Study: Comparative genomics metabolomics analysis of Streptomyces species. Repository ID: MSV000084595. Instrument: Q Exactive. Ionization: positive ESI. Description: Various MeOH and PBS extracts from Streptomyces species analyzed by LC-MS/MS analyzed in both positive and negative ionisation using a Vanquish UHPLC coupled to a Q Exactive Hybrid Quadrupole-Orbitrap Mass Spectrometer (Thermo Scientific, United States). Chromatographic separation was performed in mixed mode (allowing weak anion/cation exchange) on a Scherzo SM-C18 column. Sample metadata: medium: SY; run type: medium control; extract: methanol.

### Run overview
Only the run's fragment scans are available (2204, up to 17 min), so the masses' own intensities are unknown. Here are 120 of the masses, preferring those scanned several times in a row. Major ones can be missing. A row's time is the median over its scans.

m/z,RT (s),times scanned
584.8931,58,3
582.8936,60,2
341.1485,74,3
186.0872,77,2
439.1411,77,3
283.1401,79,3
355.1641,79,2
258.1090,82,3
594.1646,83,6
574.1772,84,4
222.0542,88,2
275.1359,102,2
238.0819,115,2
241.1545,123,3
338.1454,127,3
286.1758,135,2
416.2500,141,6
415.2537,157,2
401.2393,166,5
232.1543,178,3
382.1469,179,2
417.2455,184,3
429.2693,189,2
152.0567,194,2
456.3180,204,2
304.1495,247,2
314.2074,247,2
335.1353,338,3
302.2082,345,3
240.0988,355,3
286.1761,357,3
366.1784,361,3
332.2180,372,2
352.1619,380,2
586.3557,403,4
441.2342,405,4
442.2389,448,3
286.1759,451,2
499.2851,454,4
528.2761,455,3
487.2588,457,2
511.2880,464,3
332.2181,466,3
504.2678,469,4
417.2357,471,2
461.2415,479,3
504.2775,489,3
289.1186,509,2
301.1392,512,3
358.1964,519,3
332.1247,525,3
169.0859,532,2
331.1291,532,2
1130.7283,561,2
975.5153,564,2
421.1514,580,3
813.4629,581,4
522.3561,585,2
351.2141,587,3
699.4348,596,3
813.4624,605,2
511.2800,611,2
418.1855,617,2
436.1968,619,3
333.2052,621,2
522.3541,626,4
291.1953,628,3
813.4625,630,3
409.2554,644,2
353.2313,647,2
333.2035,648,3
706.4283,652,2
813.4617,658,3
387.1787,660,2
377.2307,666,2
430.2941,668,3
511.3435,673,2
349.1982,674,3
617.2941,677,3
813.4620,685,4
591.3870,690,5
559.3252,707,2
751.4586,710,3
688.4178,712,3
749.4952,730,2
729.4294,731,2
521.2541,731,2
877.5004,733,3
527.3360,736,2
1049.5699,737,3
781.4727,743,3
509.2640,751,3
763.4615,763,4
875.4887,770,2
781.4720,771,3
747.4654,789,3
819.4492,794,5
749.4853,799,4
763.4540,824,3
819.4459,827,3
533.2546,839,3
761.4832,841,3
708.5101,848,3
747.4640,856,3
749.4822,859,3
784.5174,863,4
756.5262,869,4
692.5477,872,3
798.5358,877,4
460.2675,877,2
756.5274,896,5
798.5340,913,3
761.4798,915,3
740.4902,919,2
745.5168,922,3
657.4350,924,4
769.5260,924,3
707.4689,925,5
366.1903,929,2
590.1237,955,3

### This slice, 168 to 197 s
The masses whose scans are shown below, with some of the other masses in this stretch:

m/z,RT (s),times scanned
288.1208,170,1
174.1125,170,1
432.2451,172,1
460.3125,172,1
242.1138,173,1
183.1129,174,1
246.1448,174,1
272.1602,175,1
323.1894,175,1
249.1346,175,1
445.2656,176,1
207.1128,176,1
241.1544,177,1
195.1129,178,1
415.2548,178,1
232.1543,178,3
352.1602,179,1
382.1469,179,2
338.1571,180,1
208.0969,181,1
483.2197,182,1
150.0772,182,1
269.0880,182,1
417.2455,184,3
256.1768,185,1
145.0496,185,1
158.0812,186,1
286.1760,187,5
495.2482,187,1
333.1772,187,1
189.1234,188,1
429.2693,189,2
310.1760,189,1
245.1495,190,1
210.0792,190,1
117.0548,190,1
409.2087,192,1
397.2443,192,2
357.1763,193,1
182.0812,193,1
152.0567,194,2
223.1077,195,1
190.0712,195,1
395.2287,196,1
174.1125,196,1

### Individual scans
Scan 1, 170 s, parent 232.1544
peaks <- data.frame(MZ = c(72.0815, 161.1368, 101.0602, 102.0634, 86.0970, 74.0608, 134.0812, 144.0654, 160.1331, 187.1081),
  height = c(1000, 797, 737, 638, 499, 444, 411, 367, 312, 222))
The ion is C11H22NO4+. Confidence 0.96. Likely class: Carboxylic acids and derivatives.
Assigned peaks: 160.1331 C8H18NO2+ (loss of C3H4O2) | 144.0654 C6H10NO3+ (loss of C5H12O) | 134.0812 C5H12NO3+ (loss of C6H10O) | 101.0602 C5H9O2+ | 86.0970 C5H12N+ | 74.0608 C3H8NO+ | 72.0815 C4H10N+

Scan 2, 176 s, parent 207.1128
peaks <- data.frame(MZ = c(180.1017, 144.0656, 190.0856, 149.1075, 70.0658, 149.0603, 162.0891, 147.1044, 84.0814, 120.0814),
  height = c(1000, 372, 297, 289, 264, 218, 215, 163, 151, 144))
Likely formula C11H14N2O2 ([M+H]+, ion C11H15N2O2+). Confidence 0.72.
Assigned peaks: 190.0856 C11H12NO2+ (loss of NH3) | 180.1017 C10H14NO2+ (loss of HCN) | 149.1075 C9H13N2+ (loss of C2H2O2) | 149.0603 C9H9O2+ (loss of C2H6N2) | 147.1044 C10H13N+• | 120.0814 C8H10N+ (loss of C3H5NO2) | 84.0814 C5H10N+ | 70.0658 C4H8N+

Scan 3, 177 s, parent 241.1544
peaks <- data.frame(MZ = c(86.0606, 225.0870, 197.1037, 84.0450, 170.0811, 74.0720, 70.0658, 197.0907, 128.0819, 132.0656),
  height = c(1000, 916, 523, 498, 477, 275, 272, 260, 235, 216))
Tentative composition C12H21N2O3+. Confidence 0.86.
Assigned peaks: 170.0811 C8H12NO3+ (loss of C4H9N) | 132.0656 C5H10NO3+ | 86.0606 C4H8NO+ | 84.0450 C4H6NO+ | 70.0658 C4H8N+
Chance of each structure: Tetrabarbital, CCCC(CC)C1(CC)C(=O)NC(=O)NC1=O as [M+H]+: 0.25 | Gln-C7:0, CCCCCCC(=O)NC(CCC(N)=O)C(=O)O as [M+H-H2O]+: 0.03 | something else: 0.72

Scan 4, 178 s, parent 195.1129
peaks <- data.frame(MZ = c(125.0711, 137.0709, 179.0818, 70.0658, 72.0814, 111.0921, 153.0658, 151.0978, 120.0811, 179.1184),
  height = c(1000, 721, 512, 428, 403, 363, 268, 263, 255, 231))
Likely formula C10H14N2O2 ([M+H]+, ion C10H15N2O2+). Confidence 0.81.
Assigned peaks: 179.0818 C9H11N2O2+ (loss of CH4) | 153.0658 C7H9N2O2+ (loss of C3H6) | 137.0709 C7H9N2O+ (loss of C3H6O) | 125.0711 C6H9N2O+ (loss of C4H6O) | 120.0811 C8H10N+ (loss of C2H5NO2) | 111.0921 C6H11N2+ (loss of C4H4O2) | 72.0814 C4H10N+ | 70.0658 C4H8N+

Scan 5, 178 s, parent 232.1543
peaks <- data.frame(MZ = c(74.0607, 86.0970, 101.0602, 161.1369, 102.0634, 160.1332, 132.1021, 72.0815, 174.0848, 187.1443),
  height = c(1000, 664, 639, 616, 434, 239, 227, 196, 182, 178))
The ion is C11H22NO4+. Confidence 0.99.
Assigned peaks: 160.1332 C8H18NO2+ (loss of C3H4O2) | 132.1021 C6H14NO2+ | 101.0602 C5H9O2+ | 86.0970 C5H12N+ | 74.0607 C3H8NO+ | 72.0815 C4H10N+

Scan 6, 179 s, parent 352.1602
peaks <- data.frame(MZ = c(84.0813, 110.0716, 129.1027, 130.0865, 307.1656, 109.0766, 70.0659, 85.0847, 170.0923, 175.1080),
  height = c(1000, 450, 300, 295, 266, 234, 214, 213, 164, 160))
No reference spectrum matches. No confident formula. Low-mass fragments fit 170.0923 C7H12N3O2+, 130.0865 C6H12NO2+, 129.1027 C6H13N2O+, 110.0716 C5H8N3+, 109.0766 C6H9N2+, 84.0813 C5H10N+.

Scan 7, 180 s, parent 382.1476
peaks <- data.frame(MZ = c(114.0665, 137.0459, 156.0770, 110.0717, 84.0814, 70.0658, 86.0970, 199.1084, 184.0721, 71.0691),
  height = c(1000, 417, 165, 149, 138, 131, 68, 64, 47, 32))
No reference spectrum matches. No confident formula. Low-mass fragments fit 156.0770 C6H10N3O2+, 137.0459 C5H5N4O+, 114.0665 C4H8N3O+, 110.0717 C5H8N3+, 86.0970 C5H12N+, 84.0814 C5H10N+, 70.0658 C4H8N+.

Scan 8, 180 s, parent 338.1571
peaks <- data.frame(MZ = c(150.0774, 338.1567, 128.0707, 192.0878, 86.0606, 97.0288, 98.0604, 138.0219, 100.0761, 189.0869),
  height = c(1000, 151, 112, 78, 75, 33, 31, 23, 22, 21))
Likely formula C13H19N7O4 ([M+H]+, ion C13H20N7O4+). Confidence 0.82.
Assigned peaks: 338.1567 C13H20N7O4+ (precursor) | 192.0878 C8H10N5O+ | 150.0774 C6H8N5+ | 128.0707 C6H10NO2+ | 86.0606 C4H8NO+

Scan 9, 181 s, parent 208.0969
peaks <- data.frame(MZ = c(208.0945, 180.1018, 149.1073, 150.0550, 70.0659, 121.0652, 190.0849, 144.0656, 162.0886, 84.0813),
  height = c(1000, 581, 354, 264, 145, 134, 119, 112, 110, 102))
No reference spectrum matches. No confident formula. Mass differences fit CO to 180.1018. Low-mass fragments fit 121.0652 C8H9O+, 84.0813 C5H10N+, 70.0659 C4H8N+.

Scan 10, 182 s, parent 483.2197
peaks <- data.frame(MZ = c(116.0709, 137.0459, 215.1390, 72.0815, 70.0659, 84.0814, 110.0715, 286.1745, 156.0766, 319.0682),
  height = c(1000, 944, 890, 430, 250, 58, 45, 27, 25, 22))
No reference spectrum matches. Ranked ion formulas (unconfirmed): C20H31N6O8+, score 0.10. Low-mass fragments fit 137.0459 C5H5N4O+, 116.0709 C5H10NO2+, 84.0814 C5H10N+, 72.0815 C4H10N+, 70.0659 C4H8N+.

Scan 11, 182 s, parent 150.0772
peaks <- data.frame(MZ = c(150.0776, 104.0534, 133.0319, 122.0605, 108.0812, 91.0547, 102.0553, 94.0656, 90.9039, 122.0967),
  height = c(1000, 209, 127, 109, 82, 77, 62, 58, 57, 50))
Likely formula C6H7N5 ([M+H]+, ion C6H8N5+).

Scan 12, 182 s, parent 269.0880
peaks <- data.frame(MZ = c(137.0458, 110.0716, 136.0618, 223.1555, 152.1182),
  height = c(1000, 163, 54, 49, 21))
Likely Inosine, O=c1nc[nH]c2c1ncn2C1OC(CO)C(O)C1O (C10H12N4O5, [M+H]+). Confidence 0.88.
Assigned peaks: 137.0458 C5H5N4O+ (piece *n1cnc2c(=O)nc[nH]c21) | 110.0716 C5H8N3+
Chance of each structure for C10H12N4O5 [M+H]+: Inosine, O=c1nc[nH]c2c1ncn2C1OC(CO)C(O)C1O: 0.88 | something else: 0.12

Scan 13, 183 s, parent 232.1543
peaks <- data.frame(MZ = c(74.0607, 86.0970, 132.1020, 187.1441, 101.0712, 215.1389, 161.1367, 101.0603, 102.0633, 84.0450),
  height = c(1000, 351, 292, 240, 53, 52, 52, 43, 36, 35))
The ion is C11H22NO4+. Confidence 1.00.
Assigned peaks: 132.1020 C6H14NO2+ | 101.0603 C5H9O2+ | 86.0970 C5H12N+ | 74.0607 C3H8NO+

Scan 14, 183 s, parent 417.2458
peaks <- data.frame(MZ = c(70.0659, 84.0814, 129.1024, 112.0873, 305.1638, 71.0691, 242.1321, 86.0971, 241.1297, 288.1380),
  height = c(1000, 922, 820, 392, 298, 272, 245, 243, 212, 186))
Likely formula C17H32N6O6 ([M+H]+, ion C17H33N6O6+). Confidence 0.93. Likely class: Polypeptides. A better scan would help confirm this.
Assigned peaks: 241.1297 C10H17N4O3+ | 129.1024 C6H13N2O+ | 112.0873 C5H10N3+ | 86.0971 C5H12N+ | 84.0814 C5H10N+ | 70.0659 C4H8N+

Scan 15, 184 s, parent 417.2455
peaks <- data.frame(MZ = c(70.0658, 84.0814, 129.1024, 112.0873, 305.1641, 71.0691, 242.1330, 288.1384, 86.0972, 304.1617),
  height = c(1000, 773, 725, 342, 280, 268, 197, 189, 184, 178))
Likely formula C17H32N6O6 ([M+H]+, ion C17H33N6O6+). Confidence 0.93. Likely class: Polypeptides. A better scan would help confirm this.
Assigned peaks: 304.1617 C11H22N5O5+ | 129.1024 C6H13N2O+ | 112.0873 C5H10N3+ | 86.0972 C5H12N+ | 84.0814 C5H10N+ | 70.0658 C4H8N+

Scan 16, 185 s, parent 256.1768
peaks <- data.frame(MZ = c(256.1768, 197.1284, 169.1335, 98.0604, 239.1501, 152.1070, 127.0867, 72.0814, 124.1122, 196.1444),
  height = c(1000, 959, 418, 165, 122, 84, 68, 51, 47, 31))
Likely formula C11H21N5O2 ([M+H]+, ion C11H22N5O2+). Confidence 0.99. Likely class: Carboxylic acids and derivatives.
Assigned peaks: 256.1768 C11H22N5O2+ (precursor) | 239.1501 C11H19N4O2+ (loss of NH3) | 197.1284 C10H17N2O2+ (loss of CH5N3) | 169.1335 C9H17N2O+ (loss of C2H5N3O) | 152.1070 C9H14NO+ | 127.0867 C6H11N2O+ | 124.1122 C8H14N+ | 98.0604 C5H8NO+ | 72.0814 C4H10N+
Chance of each structure for C11H21N5O2 [M+H]+: CC(C)C1NC(=O)C(CCCNC(=N)N)NC1=O (in silico): 0.20 | something else: 0.80

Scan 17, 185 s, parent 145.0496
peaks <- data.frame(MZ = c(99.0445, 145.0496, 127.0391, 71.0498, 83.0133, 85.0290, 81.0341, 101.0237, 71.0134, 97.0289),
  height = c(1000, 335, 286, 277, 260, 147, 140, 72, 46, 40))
The ion is C6H9O4+. Confidence 1.00.
Assigned peaks: 145.0496 C6H9O4+ (precursor) | 127.0391 C6H7O3+ (loss of H2O) | 101.0237 C4H5O3+ (loss of C2H4O) | 99.0445 C5H7O2+ (loss of CH2O2) | 97.0289 C5H5O2+ (loss of CH4O2) | 85.0290 C4H5O2+ (loss of C2H4O2) | 83.0133 C4H3O2+ (loss of C2H6O2) | 81.0341 C5H5O+ (loss of CH2O2 + H2O) | 71.0498 C4H7O+ (loss of C2H2O3) | 71.0134 C3H3O2+ (loss of C3H6O2)

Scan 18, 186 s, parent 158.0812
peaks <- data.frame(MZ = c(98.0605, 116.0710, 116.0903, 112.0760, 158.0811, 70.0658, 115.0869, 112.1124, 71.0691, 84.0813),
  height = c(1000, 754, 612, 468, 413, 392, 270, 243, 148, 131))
The ion is C7H12NO3+. Confidence 1.00.
Assigned peaks: 158.0811 C7H12NO3+ (precursor) | 116.0710 C5H10NO2+ (loss of C2H2O) | 112.0760 C6H10NO+ (loss of CH2O2) | 98.0605 C5H8NO+ (loss of C2H4O2) | 84.0813 C5H10N+ (loss of C2H2O3) | 70.0658 C4H8N+ (loss of C3H4O3)
Chance of each structure for C7H11NO3 [M+H]+: N-acetylproline, CC(=O)N1CCCC1C(=O)O: 0.08 | 1-acetylpyrrolidine-3-carboxylic acid, CC(=O)N1CCC(C(=O)O)C1: 0.05 | something else: 0.87

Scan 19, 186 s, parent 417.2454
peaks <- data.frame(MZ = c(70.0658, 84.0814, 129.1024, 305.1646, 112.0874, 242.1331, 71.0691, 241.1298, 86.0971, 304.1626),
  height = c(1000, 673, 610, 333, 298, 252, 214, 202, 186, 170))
Likely formula C17H32N6O6 ([M+H]+, ion C17H33N6O6+). Confidence 0.93. Likely class: Polypeptides. A better scan would help confirm this.
Assigned peaks: 304.1626 C11H22N5O5+ | 241.1298 C10H17N4O3+ | 129.1024 C6H13N2O+ | 112.0874 C5H10N3+ | 86.0971 C5H12N+ | 84.0814 C5H10N+ | 70.0658 C4H8N+

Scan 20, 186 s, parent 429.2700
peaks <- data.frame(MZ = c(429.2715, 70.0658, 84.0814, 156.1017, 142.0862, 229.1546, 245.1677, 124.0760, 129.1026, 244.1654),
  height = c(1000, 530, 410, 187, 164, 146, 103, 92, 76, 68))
[2M+H]+ of C10H18N2O3; a weak lead is Valylproline, CC(C)C(N)C(=O)N1CCCC1C(=O)O or something close to it. This ion alone may not settle the call. Confidence 0.51.
Assigned peaks: 429.2715 C20H37N4O6+ (precursor) | 244.1654 C11H22N3O3+ | 229.1546 C11H21N2O3+ | 156.1017 C8H14NO2+ | 142.0862 C7H12NO2+ | 129.1026 C6H13N2O+ | 124.0760 C7H10NO+ | 84.0814 C5H10N+ | 70.0658 C4H8N+

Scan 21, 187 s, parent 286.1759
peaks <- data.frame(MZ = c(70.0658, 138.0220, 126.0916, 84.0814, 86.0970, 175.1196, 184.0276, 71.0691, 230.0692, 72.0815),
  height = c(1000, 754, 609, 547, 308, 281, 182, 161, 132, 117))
Likely formula C13H23N3O4 ([M+H]+, ion C13H24N3O4+). Confidence 0.79.
Assigned peaks: 126.0916 C7H12NO+ | 86.0970 C5H12N+ | 84.0814 C5H10N+ | 72.0815 C4H10N+ | 70.0658 C4H8N+
Chance of each structure for C13H23N3O4 [M+H]+: Pro-Gly-Ile, CCC(C)C(NC(=O)CNC(=O)C1CCCN1)C(=O)O: 0.19 | Leu-Pro-Gly, CC(C)CC(N)C(=O)N1CCCC1C(=O)NCC(=O)O: 0.08 | Pro-Ile-Gly, CCC(C)C(NC(=O)C1CCCN1)C(=O)NCC(=O)O: 0.05 | something else: 0.68

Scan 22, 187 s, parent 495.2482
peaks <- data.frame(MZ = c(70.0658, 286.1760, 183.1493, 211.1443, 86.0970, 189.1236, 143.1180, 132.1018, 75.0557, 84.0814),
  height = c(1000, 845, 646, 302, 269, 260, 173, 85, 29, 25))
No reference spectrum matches. No confident formula. Low-mass fragments fit 143.1180 C7H15N2O+, 132.1018 C6H14NO2+, 86.0970 C5H12N+, 70.0658 C4H8N+.

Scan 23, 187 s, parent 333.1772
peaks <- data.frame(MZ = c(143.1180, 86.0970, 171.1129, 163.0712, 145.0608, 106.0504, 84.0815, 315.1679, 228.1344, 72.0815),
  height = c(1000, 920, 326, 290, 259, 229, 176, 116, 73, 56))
Likely formula C13H24N4O6 ([M+H]+, ion C13H25N4O6+). Confidence 0.95.
Assigned peaks: 315.1679 C13H23N4O5+ (loss of H2O) | 228.1344 C10H18N3O3+ | 171.1129 C8H15N2O2+ | 163.0712 C5H11N2O4+ | 145.0608 C5H9N2O3+ | 143.1180 C7H15N2O+ | 106.0504 C3H8NO3+ | 86.0970 C5H12N+ | 84.0815 C5H10N+ | 72.0815 C4H10N+

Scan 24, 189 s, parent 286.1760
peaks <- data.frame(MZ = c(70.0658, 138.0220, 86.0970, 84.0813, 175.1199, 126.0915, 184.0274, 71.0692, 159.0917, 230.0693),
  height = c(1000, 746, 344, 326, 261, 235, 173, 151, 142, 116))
Likely formula C13H23N3O4 ([M+H]+, ion C13H24N3O4+). Confidence 0.82.
Assigned peaks: 159.0917 C10H11N2+ | 126.0915 C7H12NO+ | 86.0970 C5H12N+ | 84.0813 C5H10N+ | 70.0658 C4H8N+
Chance of each structure for C13H23N3O4 [M+H]+: Pro-Gly-Ile, CCC(C)C(NC(=O)CNC(=O)C1CCCN1)C(=O)O: 0.13 | Pro-Ile-Gly, CCC(C)C(NC(=O)C1CCCN1)C(=O)NCC(=O)O: 0.08 | Leu-Pro-Gly, CC(C)CC(N)C(=O)N1CCCC1C(=O)NCC(=O)O: 0.07 | something else: 0.72

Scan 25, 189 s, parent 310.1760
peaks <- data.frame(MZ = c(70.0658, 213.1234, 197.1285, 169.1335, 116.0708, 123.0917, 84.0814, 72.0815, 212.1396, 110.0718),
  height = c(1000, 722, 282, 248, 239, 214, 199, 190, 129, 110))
The ion is C15H24N3O4+. Possibly formed in the source. Confidence 1.00.
Assigned peaks: 213.1234 C10H17N2O3+ (loss of C5H7NO) | 212.1396 C10H18N3O2+ (loss of C5H6O2) | 197.1285 C10H17N2O2+ | 169.1335 C9H17N2O+ | 123.0917 C7H11N2+ | 116.0708 C5H10NO2+ | 110.0718 C5H8N3+ | 84.0814 C5H10N+ | 72.0815 C4H10N+ | 70.0658 C4H8N+

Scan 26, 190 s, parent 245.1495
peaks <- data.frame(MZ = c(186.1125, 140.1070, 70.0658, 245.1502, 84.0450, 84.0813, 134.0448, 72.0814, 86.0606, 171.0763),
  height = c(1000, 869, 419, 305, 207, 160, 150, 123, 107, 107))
Likely formula C11H20N2O4 ([M+H]+, ion C11H21N2O4+). Confidence 0.84.
Assigned peaks: 245.1502 C11H21N2O4+ (precursor) | 186.1125 C9H16NO3+ (loss of C2H5NO) | 171.0763 C7H11N2O3+ (loss of C4H10O) | 140.1070 C8H14NO+ | 134.0448 C4H8NO4+ | 86.0606 C4H8NO+ | 84.0813 C5H10N+ | 84.0450 C4H6NO+ | 72.0814 C4H10N+ | 70.0658 C4H8N+

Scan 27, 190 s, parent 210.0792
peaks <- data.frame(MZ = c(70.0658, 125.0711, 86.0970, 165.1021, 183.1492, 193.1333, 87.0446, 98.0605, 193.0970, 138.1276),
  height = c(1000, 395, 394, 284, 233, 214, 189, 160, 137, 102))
Tentative composition C7H16NO4S+. Confidence 0.57.
Assigned peaks: 98.0605 C5H8NO+ | 87.0446 C4H7O2+ | 86.0970 C5H12N+ | 70.0658 C4H8N+

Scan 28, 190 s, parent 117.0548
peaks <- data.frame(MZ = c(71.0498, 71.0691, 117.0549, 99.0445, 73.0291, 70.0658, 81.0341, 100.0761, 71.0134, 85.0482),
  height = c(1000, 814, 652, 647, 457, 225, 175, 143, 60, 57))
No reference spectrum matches. No confident formula. Mass differences fit H2O to 99.0445, 2 H2O to 81.0341, CH2O2 to 71.0498. Low-mass fragments fit 99.0445 C5H7O2+, 73.0291 C3H5O2+, 71.0498 C4H7O+, 71.0134 C3H3O2+.

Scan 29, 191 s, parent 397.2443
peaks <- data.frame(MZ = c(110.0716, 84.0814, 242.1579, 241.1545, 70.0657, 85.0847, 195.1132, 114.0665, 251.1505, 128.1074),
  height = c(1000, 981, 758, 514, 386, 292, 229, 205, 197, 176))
Tentative composition C19H33N4O5+. This ion alone may not settle the call. Confidence 0.70.
Assigned peaks: 251.1505 C12H19N4O2+ | 241.1545 C12H21N2O3+ | 195.1132 C10H15N2O2+ | 128.1074 C7H14NO+ | 114.0665 C4H8N3O+ | 110.0716 C5H8N3+ | 84.0814 C5H10N+ | 70.0657 C4H8N+

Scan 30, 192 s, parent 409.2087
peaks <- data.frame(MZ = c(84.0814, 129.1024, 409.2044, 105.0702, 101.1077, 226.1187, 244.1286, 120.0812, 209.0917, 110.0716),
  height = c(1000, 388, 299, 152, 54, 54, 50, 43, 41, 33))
[M+H]+ of C19H28N4O6; a weak lead is Lys-Asp-Phe, NCCCCC(N)C(=O)NC(CC(=O)O)C(=O)NC(Cc1ccccc1)C(=O)O or something close to it. Confidence 0.53.
Assigned peaks: 409.2044 C19H29N4O6+ (precursor) | 226.1187 C10H16N3O3+ | 209.0917 C10H13N2O3+ | 129.1024 C6H13N2O+ | 120.0812 C8H10N+ | 105.0702 C8H9+ | 101.1077 C5H13N2+ | 84.0814 C5H10N+
Chance of each structure for C19H28N4O6 [M+H]+: Lys-Asp-Phe, NCCCCC(N)C(=O)NC(CC(=O)O)C(=O)NC(Cc1ccccc1)C(=O)O: 0.30 | something else: 0.70

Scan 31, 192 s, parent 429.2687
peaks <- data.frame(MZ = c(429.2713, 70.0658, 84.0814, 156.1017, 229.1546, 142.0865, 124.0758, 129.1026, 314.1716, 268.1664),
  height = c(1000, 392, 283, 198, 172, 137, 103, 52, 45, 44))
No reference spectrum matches. No confident formula. Low-mass fragments fit 142.0865 C7H12NO2+, 129.1026 C6H13N2O+, 124.0758 C7H10NO+, 84.0814 C5H10N+, 70.0658 C4H8N+.

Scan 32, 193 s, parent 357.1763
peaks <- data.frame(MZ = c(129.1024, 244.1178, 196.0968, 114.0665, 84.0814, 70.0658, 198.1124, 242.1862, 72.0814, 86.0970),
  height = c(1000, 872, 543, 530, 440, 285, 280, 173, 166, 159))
Tentative composition C15H25N4O6+. Confidence 0.57.
Assigned peaks: 244.1178 C11H18NO5+ | 242.1862 C12H24N3O2+ | 198.1124 C10H16NO3+ | 196.0968 C10H14NO3+ | 129.1024 C6H13N2O+ | 114.0665 C4H8N3O+ | 86.0970 C5H12N+ | 84.0814 C5H10N+ | 72.0814 C4H10N+ | 70.0658 C4H8N+

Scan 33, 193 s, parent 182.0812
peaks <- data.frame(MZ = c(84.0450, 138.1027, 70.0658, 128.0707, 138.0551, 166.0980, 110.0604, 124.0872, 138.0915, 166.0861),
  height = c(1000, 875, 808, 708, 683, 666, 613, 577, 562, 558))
The ion is C9H12NO3+. A better scan would help confirm this. Confidence 0.96.
Assigned peaks: 138.0915 C8H12NO+ (loss of CO2) | 138.0551 C7H8NO2+ (loss of C2H4O) | 128.0707 C6H10NO2+ (loss of C3H2O) | 110.0604 C6H8NO+ (loss of C3H4O2) | 84.0450 C4H6NO+ (loss of C5H6O2) | 70.0658 C4H8N+

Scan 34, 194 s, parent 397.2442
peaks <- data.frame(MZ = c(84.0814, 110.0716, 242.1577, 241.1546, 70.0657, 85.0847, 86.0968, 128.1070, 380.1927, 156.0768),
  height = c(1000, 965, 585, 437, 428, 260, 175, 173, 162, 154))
Tentative composition C19H33N4O5+. This ion alone may not settle the call. Confidence 0.59.
Assigned peaks: 241.1546 C12H21N2O3+ | 156.0768 C6H10N3O2+ | 128.1070 C7H14NO+ | 110.0716 C5H8N3+ | 86.0968 C5H12N+ | 84.0814 C5H10N+ | 70.0657 C4H8N+

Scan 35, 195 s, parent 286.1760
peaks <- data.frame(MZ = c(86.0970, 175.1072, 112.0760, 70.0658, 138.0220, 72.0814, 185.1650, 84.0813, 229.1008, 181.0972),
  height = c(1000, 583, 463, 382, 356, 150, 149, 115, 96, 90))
Likely formula C13H23N3O4 ([M+H]+, ion C13H24N3O4+). Confidence 0.83. Likely class: Carboxylic acids and derivatives.
Assigned peaks: 185.1650 C10H21N2O+ | 181.0972 C9H13N2O2+ | 175.1072 C7H15N2O3+ | 112.0760 C6H10NO+ | 86.0970 C5H12N+ | 84.0813 C5H10N+ | 72.0814 C4H10N+ | 70.0658 C4H8N+
Chance of each structure for C13H23N3O4 [M+H]+: Gly-Ile-Pro, CCC(C)C(NC(=O)CN)C(=O)N1CCCC1C(=O)O: 0.10 | something else: 0.90

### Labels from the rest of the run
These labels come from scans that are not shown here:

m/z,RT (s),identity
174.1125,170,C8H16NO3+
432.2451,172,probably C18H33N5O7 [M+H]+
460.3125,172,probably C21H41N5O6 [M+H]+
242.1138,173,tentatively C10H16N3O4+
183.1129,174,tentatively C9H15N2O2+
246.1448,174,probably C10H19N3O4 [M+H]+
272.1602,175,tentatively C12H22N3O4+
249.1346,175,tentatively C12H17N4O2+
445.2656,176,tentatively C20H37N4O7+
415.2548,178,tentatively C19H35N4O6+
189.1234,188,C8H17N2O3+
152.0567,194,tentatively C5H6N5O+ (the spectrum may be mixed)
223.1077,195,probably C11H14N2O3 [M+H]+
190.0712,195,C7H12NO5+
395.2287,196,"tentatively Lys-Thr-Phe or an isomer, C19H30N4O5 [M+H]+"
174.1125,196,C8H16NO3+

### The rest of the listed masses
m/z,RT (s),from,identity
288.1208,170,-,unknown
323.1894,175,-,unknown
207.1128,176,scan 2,probably C11H14N2O2 [M+H]+
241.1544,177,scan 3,tentatively C12H21N2O3+
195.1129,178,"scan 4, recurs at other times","probably C10H14N2O2 [M+H]+ (perhaps background, or a peak's tail)"
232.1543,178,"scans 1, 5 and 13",C11H22NO4+
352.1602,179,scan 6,unknown
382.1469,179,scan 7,unknown
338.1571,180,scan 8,probably C13H19N7O4 [M+H]+
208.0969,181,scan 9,unknown
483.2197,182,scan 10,unknown
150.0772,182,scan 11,probably C6H7N5 [M+H]+
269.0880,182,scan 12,"likely Inosine, C10H12N4O5 [M+H]+"
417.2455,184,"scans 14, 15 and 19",probably C17H32N6O6 [M+H]+
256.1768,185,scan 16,probably C11H21N5O2 [M+H]+
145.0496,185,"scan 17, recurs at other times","C6H9O4+ (perhaps background, or a peak's tail)"
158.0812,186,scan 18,C7H12NO3+
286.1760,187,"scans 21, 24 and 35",probably C13H23N3O4 [M+H]+
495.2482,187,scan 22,unknown
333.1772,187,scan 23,probably C13H24N4O6 [M+H]+
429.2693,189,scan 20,"tentatively Valylproline or an isomer, C10H18N2O3 [2M+H]+"
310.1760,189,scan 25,C15H24N3O4+
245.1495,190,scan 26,probably C11H20N2O4 [M+H]+
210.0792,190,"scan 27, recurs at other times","tentatively C7H16NO4S+ (perhaps background, or a peak's tail)"
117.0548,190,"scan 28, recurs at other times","unknown (perhaps background, or a peak's tail)"
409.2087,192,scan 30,"tentatively Lys-Asp-Phe or an isomer, C19H28N4O6 [M+H]+"
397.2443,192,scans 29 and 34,tentatively C19H33N4O5+
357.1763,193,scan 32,tentatively C15H25N4O6+
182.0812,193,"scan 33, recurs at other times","probably C9H12NO3+ (perhaps background, or a peak's tail)"